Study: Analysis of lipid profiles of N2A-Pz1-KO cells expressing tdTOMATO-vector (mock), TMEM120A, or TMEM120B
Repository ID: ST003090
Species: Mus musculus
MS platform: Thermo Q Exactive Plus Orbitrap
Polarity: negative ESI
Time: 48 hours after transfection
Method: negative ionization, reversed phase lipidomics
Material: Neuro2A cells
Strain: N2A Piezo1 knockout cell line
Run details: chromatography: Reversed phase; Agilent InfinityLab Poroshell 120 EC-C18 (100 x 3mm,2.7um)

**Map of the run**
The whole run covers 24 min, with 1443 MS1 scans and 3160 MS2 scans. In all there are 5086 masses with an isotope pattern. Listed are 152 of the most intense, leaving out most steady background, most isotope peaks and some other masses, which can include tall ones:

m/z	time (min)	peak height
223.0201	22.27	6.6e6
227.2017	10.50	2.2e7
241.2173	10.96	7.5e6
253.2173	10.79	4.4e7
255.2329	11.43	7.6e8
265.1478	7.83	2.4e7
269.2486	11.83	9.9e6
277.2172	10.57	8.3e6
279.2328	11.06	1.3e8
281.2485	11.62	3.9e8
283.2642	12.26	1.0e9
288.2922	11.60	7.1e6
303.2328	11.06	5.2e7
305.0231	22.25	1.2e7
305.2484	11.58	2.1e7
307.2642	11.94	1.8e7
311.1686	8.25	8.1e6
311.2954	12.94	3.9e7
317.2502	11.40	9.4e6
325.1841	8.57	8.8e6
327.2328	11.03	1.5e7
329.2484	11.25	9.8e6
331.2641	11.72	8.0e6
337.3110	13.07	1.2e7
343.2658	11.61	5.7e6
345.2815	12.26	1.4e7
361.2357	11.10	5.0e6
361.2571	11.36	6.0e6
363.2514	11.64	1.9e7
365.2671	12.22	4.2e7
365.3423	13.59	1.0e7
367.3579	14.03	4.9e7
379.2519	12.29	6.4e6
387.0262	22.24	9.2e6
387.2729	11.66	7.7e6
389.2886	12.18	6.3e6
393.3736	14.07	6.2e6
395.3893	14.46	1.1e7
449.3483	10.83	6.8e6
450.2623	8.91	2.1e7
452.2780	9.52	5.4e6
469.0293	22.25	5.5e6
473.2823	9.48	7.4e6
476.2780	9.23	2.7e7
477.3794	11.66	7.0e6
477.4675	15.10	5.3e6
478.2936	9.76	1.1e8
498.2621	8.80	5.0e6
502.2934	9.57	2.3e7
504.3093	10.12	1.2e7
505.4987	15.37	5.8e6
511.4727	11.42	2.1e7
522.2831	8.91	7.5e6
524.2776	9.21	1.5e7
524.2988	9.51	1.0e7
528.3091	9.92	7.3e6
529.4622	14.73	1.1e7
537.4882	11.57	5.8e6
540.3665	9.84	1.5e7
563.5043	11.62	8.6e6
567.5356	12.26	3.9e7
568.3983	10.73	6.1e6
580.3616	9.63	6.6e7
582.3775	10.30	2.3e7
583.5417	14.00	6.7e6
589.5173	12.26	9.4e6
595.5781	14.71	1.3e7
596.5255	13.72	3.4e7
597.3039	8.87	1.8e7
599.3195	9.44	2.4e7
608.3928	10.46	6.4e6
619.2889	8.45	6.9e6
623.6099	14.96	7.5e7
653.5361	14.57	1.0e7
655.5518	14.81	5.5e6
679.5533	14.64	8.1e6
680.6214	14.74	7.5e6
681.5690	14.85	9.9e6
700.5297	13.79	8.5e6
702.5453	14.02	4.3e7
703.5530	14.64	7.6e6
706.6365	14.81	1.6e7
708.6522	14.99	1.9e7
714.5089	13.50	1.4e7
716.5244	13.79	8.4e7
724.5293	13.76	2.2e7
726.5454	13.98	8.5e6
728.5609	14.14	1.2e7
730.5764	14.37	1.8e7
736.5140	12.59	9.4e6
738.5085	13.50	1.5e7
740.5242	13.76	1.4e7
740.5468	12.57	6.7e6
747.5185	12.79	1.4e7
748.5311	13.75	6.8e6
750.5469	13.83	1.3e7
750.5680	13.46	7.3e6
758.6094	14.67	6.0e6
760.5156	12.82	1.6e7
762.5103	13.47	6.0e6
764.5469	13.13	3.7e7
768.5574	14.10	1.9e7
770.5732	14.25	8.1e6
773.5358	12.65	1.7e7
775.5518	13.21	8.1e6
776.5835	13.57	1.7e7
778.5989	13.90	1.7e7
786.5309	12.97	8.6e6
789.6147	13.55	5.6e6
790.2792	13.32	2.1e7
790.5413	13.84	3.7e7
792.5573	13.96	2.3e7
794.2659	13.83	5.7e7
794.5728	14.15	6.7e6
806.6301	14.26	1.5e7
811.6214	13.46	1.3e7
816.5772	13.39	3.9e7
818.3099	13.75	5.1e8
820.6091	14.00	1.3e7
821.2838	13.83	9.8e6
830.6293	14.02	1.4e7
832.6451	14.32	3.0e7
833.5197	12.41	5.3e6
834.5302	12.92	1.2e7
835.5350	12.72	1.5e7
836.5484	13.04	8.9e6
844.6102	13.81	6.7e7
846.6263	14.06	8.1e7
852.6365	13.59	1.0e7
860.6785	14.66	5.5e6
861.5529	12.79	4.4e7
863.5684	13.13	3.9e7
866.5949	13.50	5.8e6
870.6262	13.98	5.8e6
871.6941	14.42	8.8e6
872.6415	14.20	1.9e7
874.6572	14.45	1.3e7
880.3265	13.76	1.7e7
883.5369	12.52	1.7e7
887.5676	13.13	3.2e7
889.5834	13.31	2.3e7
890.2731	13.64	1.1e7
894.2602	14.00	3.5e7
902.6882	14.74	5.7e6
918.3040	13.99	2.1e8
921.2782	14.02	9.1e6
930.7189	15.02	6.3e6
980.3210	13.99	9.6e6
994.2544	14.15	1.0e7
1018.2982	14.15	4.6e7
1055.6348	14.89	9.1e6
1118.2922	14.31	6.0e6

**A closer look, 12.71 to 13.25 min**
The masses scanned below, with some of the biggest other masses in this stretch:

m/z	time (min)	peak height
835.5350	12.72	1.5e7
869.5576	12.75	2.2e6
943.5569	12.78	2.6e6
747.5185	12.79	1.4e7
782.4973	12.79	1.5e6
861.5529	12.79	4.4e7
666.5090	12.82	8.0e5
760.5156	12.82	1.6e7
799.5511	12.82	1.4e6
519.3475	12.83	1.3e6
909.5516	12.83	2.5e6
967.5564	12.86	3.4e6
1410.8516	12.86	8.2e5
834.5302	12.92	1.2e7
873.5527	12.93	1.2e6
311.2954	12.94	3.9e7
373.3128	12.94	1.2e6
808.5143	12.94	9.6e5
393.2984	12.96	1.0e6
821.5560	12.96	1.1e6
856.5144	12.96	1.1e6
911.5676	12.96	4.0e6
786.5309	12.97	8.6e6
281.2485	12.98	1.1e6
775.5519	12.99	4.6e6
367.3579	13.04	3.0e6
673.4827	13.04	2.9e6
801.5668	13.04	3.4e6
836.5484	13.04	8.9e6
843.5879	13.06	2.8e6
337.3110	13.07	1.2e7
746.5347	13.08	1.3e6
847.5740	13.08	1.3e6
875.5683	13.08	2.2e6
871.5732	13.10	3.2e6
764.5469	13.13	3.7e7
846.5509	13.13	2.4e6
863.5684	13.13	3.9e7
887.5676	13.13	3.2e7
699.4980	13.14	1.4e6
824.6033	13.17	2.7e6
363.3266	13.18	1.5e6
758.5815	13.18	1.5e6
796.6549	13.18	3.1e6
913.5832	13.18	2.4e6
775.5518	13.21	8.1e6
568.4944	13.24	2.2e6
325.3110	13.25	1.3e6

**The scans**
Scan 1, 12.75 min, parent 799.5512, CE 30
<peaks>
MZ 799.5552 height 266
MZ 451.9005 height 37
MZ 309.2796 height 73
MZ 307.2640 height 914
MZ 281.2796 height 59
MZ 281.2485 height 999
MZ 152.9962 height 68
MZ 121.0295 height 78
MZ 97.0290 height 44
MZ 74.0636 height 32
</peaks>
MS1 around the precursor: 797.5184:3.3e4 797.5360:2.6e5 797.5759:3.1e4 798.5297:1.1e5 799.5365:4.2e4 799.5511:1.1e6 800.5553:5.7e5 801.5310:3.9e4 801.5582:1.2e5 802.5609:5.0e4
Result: The fragments point to phosphatidylglycerol (or its isomer BMP): PG 18:1_20:2, C44H81O10P, [M-H]-.
Peaks: m/z 97.0290 C5H5O2- | m/z 121.0295 C7H5O2- | m/z 152.9962 C3H6O5P- | m/z 281.2485 C18H33O2- | m/z 307.2640 C20H35O2- | m/z 309.2796 C20H37O2- | m/z 799.5552 C44H80O10P- precursor

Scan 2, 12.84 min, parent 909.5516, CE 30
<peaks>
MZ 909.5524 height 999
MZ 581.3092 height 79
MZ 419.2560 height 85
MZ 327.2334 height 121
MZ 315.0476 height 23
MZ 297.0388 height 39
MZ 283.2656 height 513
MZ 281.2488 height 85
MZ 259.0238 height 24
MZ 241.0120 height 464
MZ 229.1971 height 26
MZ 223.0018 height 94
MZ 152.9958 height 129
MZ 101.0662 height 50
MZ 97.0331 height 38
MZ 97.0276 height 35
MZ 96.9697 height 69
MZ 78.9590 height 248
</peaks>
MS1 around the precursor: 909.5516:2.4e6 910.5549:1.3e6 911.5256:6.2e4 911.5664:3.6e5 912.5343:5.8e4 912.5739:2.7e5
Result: [M-H]- of PI 18:0_22:6, C49H83O13P (rule-based lipid annotation).
Peaks: m/z 78.9590 O3P- | m/z 96.9697 H2O4P- | m/z 152.9958 C3H6O5P- | m/z 223.0018 C6H8O7P- | m/z 229.1971 C17H25- | m/z 241.0120 C6H10O8P- | m/z 281.2488 C18H33O2- | m/z 283.2656 C18H35O2- | m/z 327.2334 C22H31O2- | m/z 419.2560 C21H40O6P- | m/z 581.3092 C27H50O11P- | m/z 909.5524 C49H82O13P- precursor

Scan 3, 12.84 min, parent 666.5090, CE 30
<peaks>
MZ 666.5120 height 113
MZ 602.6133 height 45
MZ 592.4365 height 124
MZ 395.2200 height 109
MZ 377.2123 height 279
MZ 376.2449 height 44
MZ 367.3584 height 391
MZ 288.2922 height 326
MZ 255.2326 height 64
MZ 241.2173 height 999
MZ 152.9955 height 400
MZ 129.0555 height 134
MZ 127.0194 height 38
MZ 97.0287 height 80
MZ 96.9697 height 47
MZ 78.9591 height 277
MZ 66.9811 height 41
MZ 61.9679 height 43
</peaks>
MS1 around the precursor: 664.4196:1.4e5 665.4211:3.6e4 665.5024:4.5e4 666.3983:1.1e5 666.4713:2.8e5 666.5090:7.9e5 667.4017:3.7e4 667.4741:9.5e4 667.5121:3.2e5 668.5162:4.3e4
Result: Formula only (level 4): ion C35H73NO8P-; adduct uncertain.
Peaks: m/z 78.9591 O3P- | m/z 96.9697 H2O4P- | m/z 97.0287 C5H5O2- | m/z 129.0555 C6H9O3- | m/z 152.9955 C3H6O5P- | m/z 241.2173 C15H29O2- | m/z 255.2326 C16H31O2- | m/z 288.2922 C17H38NO2- | m/z 367.3584 C24H47O2- | m/z 395.2200 C18H36O7P- | m/z 592.4365 C31H63NO7P- loss of C4H10O | m/z 666.5120 C35H73NO8P- precursor

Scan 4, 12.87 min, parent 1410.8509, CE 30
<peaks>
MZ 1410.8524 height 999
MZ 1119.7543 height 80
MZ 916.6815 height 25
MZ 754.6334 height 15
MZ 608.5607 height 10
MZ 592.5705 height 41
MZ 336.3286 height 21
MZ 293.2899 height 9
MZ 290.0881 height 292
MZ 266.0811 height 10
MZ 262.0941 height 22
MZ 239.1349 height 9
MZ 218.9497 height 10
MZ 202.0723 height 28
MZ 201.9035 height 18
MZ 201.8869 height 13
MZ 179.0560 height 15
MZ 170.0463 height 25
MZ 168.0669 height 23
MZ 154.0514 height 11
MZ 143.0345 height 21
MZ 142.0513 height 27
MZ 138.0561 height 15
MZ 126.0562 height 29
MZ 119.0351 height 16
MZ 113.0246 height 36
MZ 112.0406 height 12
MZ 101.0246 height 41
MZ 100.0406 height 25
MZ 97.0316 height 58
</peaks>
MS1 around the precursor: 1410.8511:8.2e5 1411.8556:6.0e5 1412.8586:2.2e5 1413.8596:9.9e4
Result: Composition C69H124N3O26-; not identified further.
Peaks: m/z 100.0406 C4H6NO2- | m/z 101.0246 C4H5O3- | m/z 112.0406 C5H6NO2- | m/z 113.0246 C5H5O3- | m/z 119.0351 C4H7O4- | m/z 126.0562 C6H8NO2- | m/z 138.0561 C7H8NO2- | m/z 142.0513 C6H8NO3- | m/z 143.0345 C6H7O4- | m/z 168.0669 C8H10NO3- | m/z 170.0463 C7H8NO4- | m/z 179.0560 C6H11O6- | m/z 202.0723 C8H12NO5- | m/z 262.0941 C10H16NO7- | m/z 290.0881 C11H16NO8- | m/z 336.3286 C22H42NO- | m/z 1410.8524 C69H124N3O26- precursor

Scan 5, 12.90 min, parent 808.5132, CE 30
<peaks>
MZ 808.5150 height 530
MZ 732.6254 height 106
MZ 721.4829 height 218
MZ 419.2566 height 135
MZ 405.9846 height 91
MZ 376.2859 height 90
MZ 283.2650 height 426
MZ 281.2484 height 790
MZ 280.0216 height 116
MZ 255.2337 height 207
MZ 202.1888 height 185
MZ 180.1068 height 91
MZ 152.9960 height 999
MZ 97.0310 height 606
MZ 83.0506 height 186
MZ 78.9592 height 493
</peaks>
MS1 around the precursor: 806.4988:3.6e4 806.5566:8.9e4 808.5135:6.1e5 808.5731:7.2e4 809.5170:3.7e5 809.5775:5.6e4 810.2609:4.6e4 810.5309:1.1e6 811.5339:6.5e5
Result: [M+Na-2H]- of PS 36:2, C42H78NO10P. Another ion of the same compound would help confirm this.
Peaks: m/z 78.9592 O3P- | m/z 83.0506 C5H7O- | m/z 255.2337 C16H31O2- | m/z 281.2484 C18H33O2- | m/z 283.2650 C18H35O2- | m/z 808.5150 C42H76NNaO10P- precursor

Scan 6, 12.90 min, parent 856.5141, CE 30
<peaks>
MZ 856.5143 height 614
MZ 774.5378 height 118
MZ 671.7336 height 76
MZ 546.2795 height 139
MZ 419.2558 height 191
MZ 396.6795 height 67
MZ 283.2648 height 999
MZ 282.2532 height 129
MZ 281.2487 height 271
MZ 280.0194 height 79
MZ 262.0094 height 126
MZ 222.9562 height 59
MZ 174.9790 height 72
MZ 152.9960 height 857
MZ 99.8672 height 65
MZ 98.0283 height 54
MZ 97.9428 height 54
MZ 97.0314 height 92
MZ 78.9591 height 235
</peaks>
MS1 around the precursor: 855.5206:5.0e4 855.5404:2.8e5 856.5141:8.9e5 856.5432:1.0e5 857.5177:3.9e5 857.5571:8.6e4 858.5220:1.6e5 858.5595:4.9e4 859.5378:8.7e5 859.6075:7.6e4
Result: [M+Na-2H]- of PS 40:6, C46H78NO10P. Another ion of the same compound would help confirm this.
Peaks: m/z 78.9591 O3P- | m/z 262.0094 C6H10NNaO7P- | m/z 280.0194 C6H12NNaO8P- | m/z 281.2487 C18H33O2- | m/z 283.2648 C18H35O2- | m/z 546.2795 C24H46NNaO9P- | m/z 856.5143 C46H76NNaO10P- precursor

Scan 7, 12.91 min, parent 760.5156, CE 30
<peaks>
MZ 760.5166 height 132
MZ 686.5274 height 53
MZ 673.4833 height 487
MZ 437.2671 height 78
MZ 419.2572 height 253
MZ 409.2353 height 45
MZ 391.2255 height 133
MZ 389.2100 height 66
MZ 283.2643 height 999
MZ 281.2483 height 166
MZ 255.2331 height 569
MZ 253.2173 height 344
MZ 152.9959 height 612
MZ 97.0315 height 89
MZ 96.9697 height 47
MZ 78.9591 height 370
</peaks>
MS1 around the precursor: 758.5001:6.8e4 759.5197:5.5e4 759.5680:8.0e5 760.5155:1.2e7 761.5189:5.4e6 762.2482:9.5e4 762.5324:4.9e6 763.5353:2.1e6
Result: PS 34:1, C40H76NO10P, [M-H]-; phosphatidylserine by its class-specific fragments.
Peaks: m/z 78.9591 O3P- | m/z 96.9697 H2O4P- | m/z 152.9959 C3H6O5P- | m/z 253.2173 C16H29O2- | m/z 255.2331 C16H31O2- | m/z 281.2483 C18H33O2- | m/z 283.2643 C18H35O2- | m/z 409.2353 C19H38O7P- | m/z 419.2572 C21H40O6P- | m/z 437.2671 C21H42O7P- | m/z 673.4833 C37H70O8P- loss of C3H5NO2 | m/z 760.5166 C40H75NO10P- precursor

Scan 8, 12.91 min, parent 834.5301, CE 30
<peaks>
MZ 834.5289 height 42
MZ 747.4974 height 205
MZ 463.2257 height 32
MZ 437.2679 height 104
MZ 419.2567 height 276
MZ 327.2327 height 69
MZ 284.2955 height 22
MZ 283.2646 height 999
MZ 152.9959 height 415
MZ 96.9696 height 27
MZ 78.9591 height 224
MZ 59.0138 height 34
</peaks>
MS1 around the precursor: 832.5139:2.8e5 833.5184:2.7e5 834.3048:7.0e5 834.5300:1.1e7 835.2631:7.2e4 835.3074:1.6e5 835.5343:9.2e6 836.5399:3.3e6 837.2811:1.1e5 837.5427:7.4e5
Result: Comes out with scan 6, and together they fit one molecule, C46H78NO10P, as [M+Na-2H]- there and [M-H]- here. Fragments are those of a phosphatidylserine. Mass fits PS 18:0_22:6, C46H78NO10P, as [M-H]-.
Peaks: m/z 78.9591 O3P- | m/z 152.9959 C3H6O5P- | m/z 283.2646 C18H35O2- | m/z 747.4974 C43H72O8P- loss of C3H5NO2 | m/z 834.5289 C46H77NO10P- precursor

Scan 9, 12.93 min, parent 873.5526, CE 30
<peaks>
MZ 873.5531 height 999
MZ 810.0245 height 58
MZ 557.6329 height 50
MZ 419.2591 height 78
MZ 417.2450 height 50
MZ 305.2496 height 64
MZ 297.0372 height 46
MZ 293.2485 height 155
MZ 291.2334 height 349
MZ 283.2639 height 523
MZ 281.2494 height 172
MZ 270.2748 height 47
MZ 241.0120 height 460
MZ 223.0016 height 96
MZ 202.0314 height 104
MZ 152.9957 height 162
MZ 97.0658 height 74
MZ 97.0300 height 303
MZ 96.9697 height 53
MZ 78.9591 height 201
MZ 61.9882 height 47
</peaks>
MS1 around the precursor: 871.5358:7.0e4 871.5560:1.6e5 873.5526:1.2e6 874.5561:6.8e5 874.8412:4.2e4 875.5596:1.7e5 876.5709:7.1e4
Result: Fragments are those of a phosphatidylinositol. Mass fits PI 37:3, C46H83O13P, as [M-H]-. Only the total of carbons and double bonds is known.
Peaks: m/z 78.9591 O3P- | m/z 96.9697 H2O4P- | m/z 97.0300 C5H5O2- | m/z 97.0658 C6H9O- | m/z 152.9957 C3H6O5P- | m/z 223.0016 C6H8O7P- | m/z 241.0120 C6H10O8P- | m/z 281.2494 C18H33O2- | m/z 283.2639 C18H35O2- | m/z 291.2334 C19H31O2- | m/z 293.2485 C19H33O2- | m/z 297.0372 C9H14O9P- | m/z 305.2496 C20H33O2- | m/z 417.2450 C28H33O3- | m/z 873.5531 C46H82O13P- precursor

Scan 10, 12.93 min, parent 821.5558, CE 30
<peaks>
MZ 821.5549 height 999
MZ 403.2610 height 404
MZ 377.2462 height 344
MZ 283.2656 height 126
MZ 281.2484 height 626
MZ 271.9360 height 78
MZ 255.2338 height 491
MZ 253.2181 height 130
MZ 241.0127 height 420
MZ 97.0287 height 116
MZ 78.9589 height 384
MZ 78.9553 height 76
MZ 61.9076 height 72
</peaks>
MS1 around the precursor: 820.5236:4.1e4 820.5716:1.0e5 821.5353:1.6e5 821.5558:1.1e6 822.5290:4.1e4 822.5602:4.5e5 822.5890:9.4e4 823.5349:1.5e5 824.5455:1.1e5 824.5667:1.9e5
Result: Composition C43H82O12P-; not identified further. Likely class: Glycerophospholipids.
Peaks: m/z 78.9589 O3P- | m/z 97.0287 C5H5O2- | m/z 253.2181 C16H29O2- | m/z 255.2338 C16H31O2- | m/z 281.2484 C18H33O2- | m/z 283.2656 C18H35O2- | m/z 403.2610 C21H40O5P- | m/z 821.5549 C43H82O12P- precursor

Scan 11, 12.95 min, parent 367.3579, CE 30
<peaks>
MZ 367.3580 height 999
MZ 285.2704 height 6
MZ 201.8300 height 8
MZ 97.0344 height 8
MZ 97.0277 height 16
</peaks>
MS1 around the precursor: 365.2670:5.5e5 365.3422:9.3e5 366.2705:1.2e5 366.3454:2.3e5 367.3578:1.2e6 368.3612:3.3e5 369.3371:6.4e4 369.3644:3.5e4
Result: Tentative composition C24H47O2-.

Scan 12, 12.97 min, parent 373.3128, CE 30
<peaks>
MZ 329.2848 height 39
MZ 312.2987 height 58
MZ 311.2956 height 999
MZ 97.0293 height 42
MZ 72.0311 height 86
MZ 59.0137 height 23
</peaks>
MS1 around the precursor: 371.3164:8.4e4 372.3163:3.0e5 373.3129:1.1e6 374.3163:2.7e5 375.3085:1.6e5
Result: Tentative formulas, best first: C25H41O2-, score 0.72. The first would be C25H42O2 as [M-H]-. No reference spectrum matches.

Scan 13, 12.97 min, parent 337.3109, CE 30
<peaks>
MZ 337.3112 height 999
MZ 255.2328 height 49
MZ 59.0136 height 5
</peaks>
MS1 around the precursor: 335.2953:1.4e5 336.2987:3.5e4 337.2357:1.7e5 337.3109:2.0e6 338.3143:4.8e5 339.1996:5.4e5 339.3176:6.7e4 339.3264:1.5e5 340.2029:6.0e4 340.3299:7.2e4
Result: Composition C22H41O2-; not identified further. May be an in-source fragment.
Peaks: m/z 59.0136 C2H3O2- | m/z 255.2328 C16H31O2- loss of C6H10 | m/z 337.3112 C22H41O2- precursor

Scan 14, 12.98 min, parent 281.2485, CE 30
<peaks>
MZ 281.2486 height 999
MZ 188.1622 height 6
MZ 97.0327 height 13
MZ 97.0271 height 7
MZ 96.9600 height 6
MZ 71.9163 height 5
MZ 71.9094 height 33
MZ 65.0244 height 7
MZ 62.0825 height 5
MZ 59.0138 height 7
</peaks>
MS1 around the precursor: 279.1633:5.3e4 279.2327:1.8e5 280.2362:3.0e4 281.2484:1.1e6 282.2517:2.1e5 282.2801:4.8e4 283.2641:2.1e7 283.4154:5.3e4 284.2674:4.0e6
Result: Tentative composition C18H33O2-. May be an in-source fragment.

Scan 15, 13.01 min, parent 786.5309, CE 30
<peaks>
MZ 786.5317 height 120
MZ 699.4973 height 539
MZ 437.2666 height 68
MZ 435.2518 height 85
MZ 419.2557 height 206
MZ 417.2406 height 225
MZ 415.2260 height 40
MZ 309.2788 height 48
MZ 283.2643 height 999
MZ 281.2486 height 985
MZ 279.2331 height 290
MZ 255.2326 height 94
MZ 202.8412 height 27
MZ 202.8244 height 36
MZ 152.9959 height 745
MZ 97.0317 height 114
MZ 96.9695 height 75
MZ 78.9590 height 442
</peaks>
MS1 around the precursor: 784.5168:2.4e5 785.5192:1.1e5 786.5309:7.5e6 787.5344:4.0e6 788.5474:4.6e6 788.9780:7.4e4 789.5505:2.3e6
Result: Elutes with scan 5, and together they fit one molecule, C42H78NO10P, as [M+Na-2H]- there and [M-H]- here. [M-H]- of PS 18:1_18:1, C42H78NO10P (rule-based lipid annotation).
Peaks: m/z 78.9590 O3P- | m/z 96.9695 H2O4P- | m/z 152.9959 C3H6O5P- | m/z 255.2326 C16H31O2- | m/z 279.2331 C18H31O2- | m/z 281.2486 C18H33O2- | m/z 283.2643 C18H35O2- | m/z 309.2788 C20H37O2- | m/z 419.2557 C21H40O6P- | m/z 435.2518 C21H40O7P- | m/z 437.2666 C21H42O7P- | m/z 699.4973 C39H72O8P- loss of C3H5NO2 | m/z 786.5317 C42H77NO10P- precursor

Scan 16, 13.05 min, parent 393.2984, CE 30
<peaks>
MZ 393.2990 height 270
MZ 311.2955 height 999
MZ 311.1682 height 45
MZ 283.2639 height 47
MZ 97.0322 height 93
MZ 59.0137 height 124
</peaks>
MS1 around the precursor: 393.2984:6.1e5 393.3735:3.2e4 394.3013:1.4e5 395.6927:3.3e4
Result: Low-mass fragments fit 59.0137 C2H3O2-. Tentative formulas, best first: C19H42ClN4O2-, score 0.55. The first would be C19H43ClN4O2 as [M-H]-. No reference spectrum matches.

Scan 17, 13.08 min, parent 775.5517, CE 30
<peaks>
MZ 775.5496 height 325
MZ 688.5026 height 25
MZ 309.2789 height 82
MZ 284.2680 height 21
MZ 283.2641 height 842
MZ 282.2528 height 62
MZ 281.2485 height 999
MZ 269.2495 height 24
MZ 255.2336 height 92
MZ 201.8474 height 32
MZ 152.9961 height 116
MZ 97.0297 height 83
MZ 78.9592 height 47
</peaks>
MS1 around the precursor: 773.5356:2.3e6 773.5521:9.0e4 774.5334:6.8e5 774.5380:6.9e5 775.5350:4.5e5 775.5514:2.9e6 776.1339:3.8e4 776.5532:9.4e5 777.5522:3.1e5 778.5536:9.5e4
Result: Lipid: PG 18:0_18:1 (C42H81O10P, [M-H]-).
Peaks: m/z 78.9592 O3P- | m/z 97.0297 C5H5O2- | m/z 152.9961 C3H6O5P- | m/z 255.2336 C16H31O2- | m/z 281.2485 C18H33O2- | m/z 283.2641 C18H35O2- | m/z 309.2789 C20H37O2- | m/z 775.5496 C42H80O10P- precursor

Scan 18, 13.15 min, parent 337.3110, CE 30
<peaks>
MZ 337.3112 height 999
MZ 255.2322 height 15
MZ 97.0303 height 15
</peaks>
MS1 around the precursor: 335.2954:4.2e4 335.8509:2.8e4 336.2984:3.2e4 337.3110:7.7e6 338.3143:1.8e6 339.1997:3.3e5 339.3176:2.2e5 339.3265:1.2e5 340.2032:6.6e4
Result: C22H41O2-; most likely C22H42O2 as [M-H]-. No structure assigned. A better scan would help confirm this.
Peaks: m/z 97.0303 C5H5O2- | m/z 255.2322 C16H31O2- loss of C6H10 | m/z 337.3112 C22H41O2- precursor

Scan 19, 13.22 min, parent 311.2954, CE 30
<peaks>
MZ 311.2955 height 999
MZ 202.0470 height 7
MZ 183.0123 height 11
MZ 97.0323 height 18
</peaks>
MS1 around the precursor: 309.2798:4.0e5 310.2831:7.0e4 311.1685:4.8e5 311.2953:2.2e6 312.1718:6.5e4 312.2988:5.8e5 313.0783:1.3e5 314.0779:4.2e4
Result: Tentative composition C20H39O2-.

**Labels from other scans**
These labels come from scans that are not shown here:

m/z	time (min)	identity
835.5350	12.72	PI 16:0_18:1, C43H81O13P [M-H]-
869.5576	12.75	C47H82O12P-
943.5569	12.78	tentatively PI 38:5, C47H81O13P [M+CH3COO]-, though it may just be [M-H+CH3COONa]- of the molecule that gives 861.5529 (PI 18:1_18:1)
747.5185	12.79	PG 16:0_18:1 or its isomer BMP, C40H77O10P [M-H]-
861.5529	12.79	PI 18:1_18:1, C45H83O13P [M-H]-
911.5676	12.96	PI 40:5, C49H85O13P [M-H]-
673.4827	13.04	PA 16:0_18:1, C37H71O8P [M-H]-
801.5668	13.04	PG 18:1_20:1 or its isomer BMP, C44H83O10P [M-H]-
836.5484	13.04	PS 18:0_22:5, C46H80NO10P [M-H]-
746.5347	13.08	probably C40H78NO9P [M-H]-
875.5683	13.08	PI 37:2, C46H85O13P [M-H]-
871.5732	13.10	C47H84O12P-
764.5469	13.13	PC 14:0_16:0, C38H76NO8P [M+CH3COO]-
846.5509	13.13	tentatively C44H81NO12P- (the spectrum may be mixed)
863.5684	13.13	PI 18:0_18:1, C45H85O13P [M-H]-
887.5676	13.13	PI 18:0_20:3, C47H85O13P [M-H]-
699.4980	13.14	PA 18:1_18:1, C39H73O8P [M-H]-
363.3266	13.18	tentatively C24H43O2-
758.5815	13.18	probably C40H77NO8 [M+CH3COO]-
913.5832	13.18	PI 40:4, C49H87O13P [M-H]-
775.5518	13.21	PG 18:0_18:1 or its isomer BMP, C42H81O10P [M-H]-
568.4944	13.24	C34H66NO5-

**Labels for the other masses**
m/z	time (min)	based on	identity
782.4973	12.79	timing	probably [M+Na-2H]- of the molecule that gives 760.5156 (PS 34:1)
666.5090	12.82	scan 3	C35H73NO8P-
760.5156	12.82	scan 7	PS 34:1, C40H76NO10P [M-H]-
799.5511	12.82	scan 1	PG 18:1_20:2 or its isomer BMP, C44H81O10P [M-H]-
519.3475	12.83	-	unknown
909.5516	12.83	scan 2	PI 18:0_22:6, C49H83O13P [M-H]-
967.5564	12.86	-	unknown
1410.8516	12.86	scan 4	C69H124N3O26-
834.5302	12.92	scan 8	PS 18:0_22:6, C46H78NO10P [M-H]-
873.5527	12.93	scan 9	PI 37:3, C46H83O13P [M-H]-
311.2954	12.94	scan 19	tentatively C20H39O2-
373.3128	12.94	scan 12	unknown
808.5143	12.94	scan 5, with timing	probably [M+Na-2H]- of the molecule that gives 786.5309 (PS 18:1_18:1)
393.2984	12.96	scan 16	unknown
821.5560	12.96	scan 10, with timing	probably [M+HCOO]- of the molecule that gives 775.5519 (PG 18:0_18:1 or its isomer BMP)
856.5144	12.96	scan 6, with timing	probably [M+Na-2H]- of the molecule that gives 834.5302 (PS 18:0_22:6)
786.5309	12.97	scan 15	PS 18:1_18:1, C42H78NO10P [M-H]-
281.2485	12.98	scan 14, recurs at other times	tentatively C18H33O2- (perhaps background, or a peak's tail)
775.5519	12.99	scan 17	PG 18:0_18:1 or its isomer BMP, C42H81O10P [M-H]-
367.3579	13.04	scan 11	tentatively C24H47O2-
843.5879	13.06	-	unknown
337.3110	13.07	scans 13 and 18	probably C22H42O2 [M-H]-
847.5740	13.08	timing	probably [M+HCOO]- of the molecule that gives 801.5668 (PG 18:1_20:1 or its isomer BMP)
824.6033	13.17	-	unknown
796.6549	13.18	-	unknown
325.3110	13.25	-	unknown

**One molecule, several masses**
- At 12.82 min, 2 masses probably come from one molecule, PS 34:1 (C40H76NO10P): 760.5156 [M-H]- and 782.4973 [M+Na-2H]-.
- At 12.92 min, 2 masses probably come from one molecule, PS 18:0_22:6 (C46H78NO10P): 834.5302 [M-H]- and 856.5144 [M+Na-2H]-.
- At 12.97 min, 2 masses probably come from one molecule, PS 18:1_18:1 (C42H78NO10P): 786.5309 [M-H]- and 808.5143 [M+Na-2H]-.
- At 12.99 min, 2 masses probably come from one molecule, PG 18:0_18:1 or its isomer BMP (C42H81O10P): 775.5519 [M-H]- and 821.5560 [M+HCOO]-.
- At 13.04 min, 2 masses probably come from one molecule, PG 18:1_20:1 or its isomer BMP (C44H83O10P): 801.5668 [M-H]- and 847.5740 [M+HCOO]-.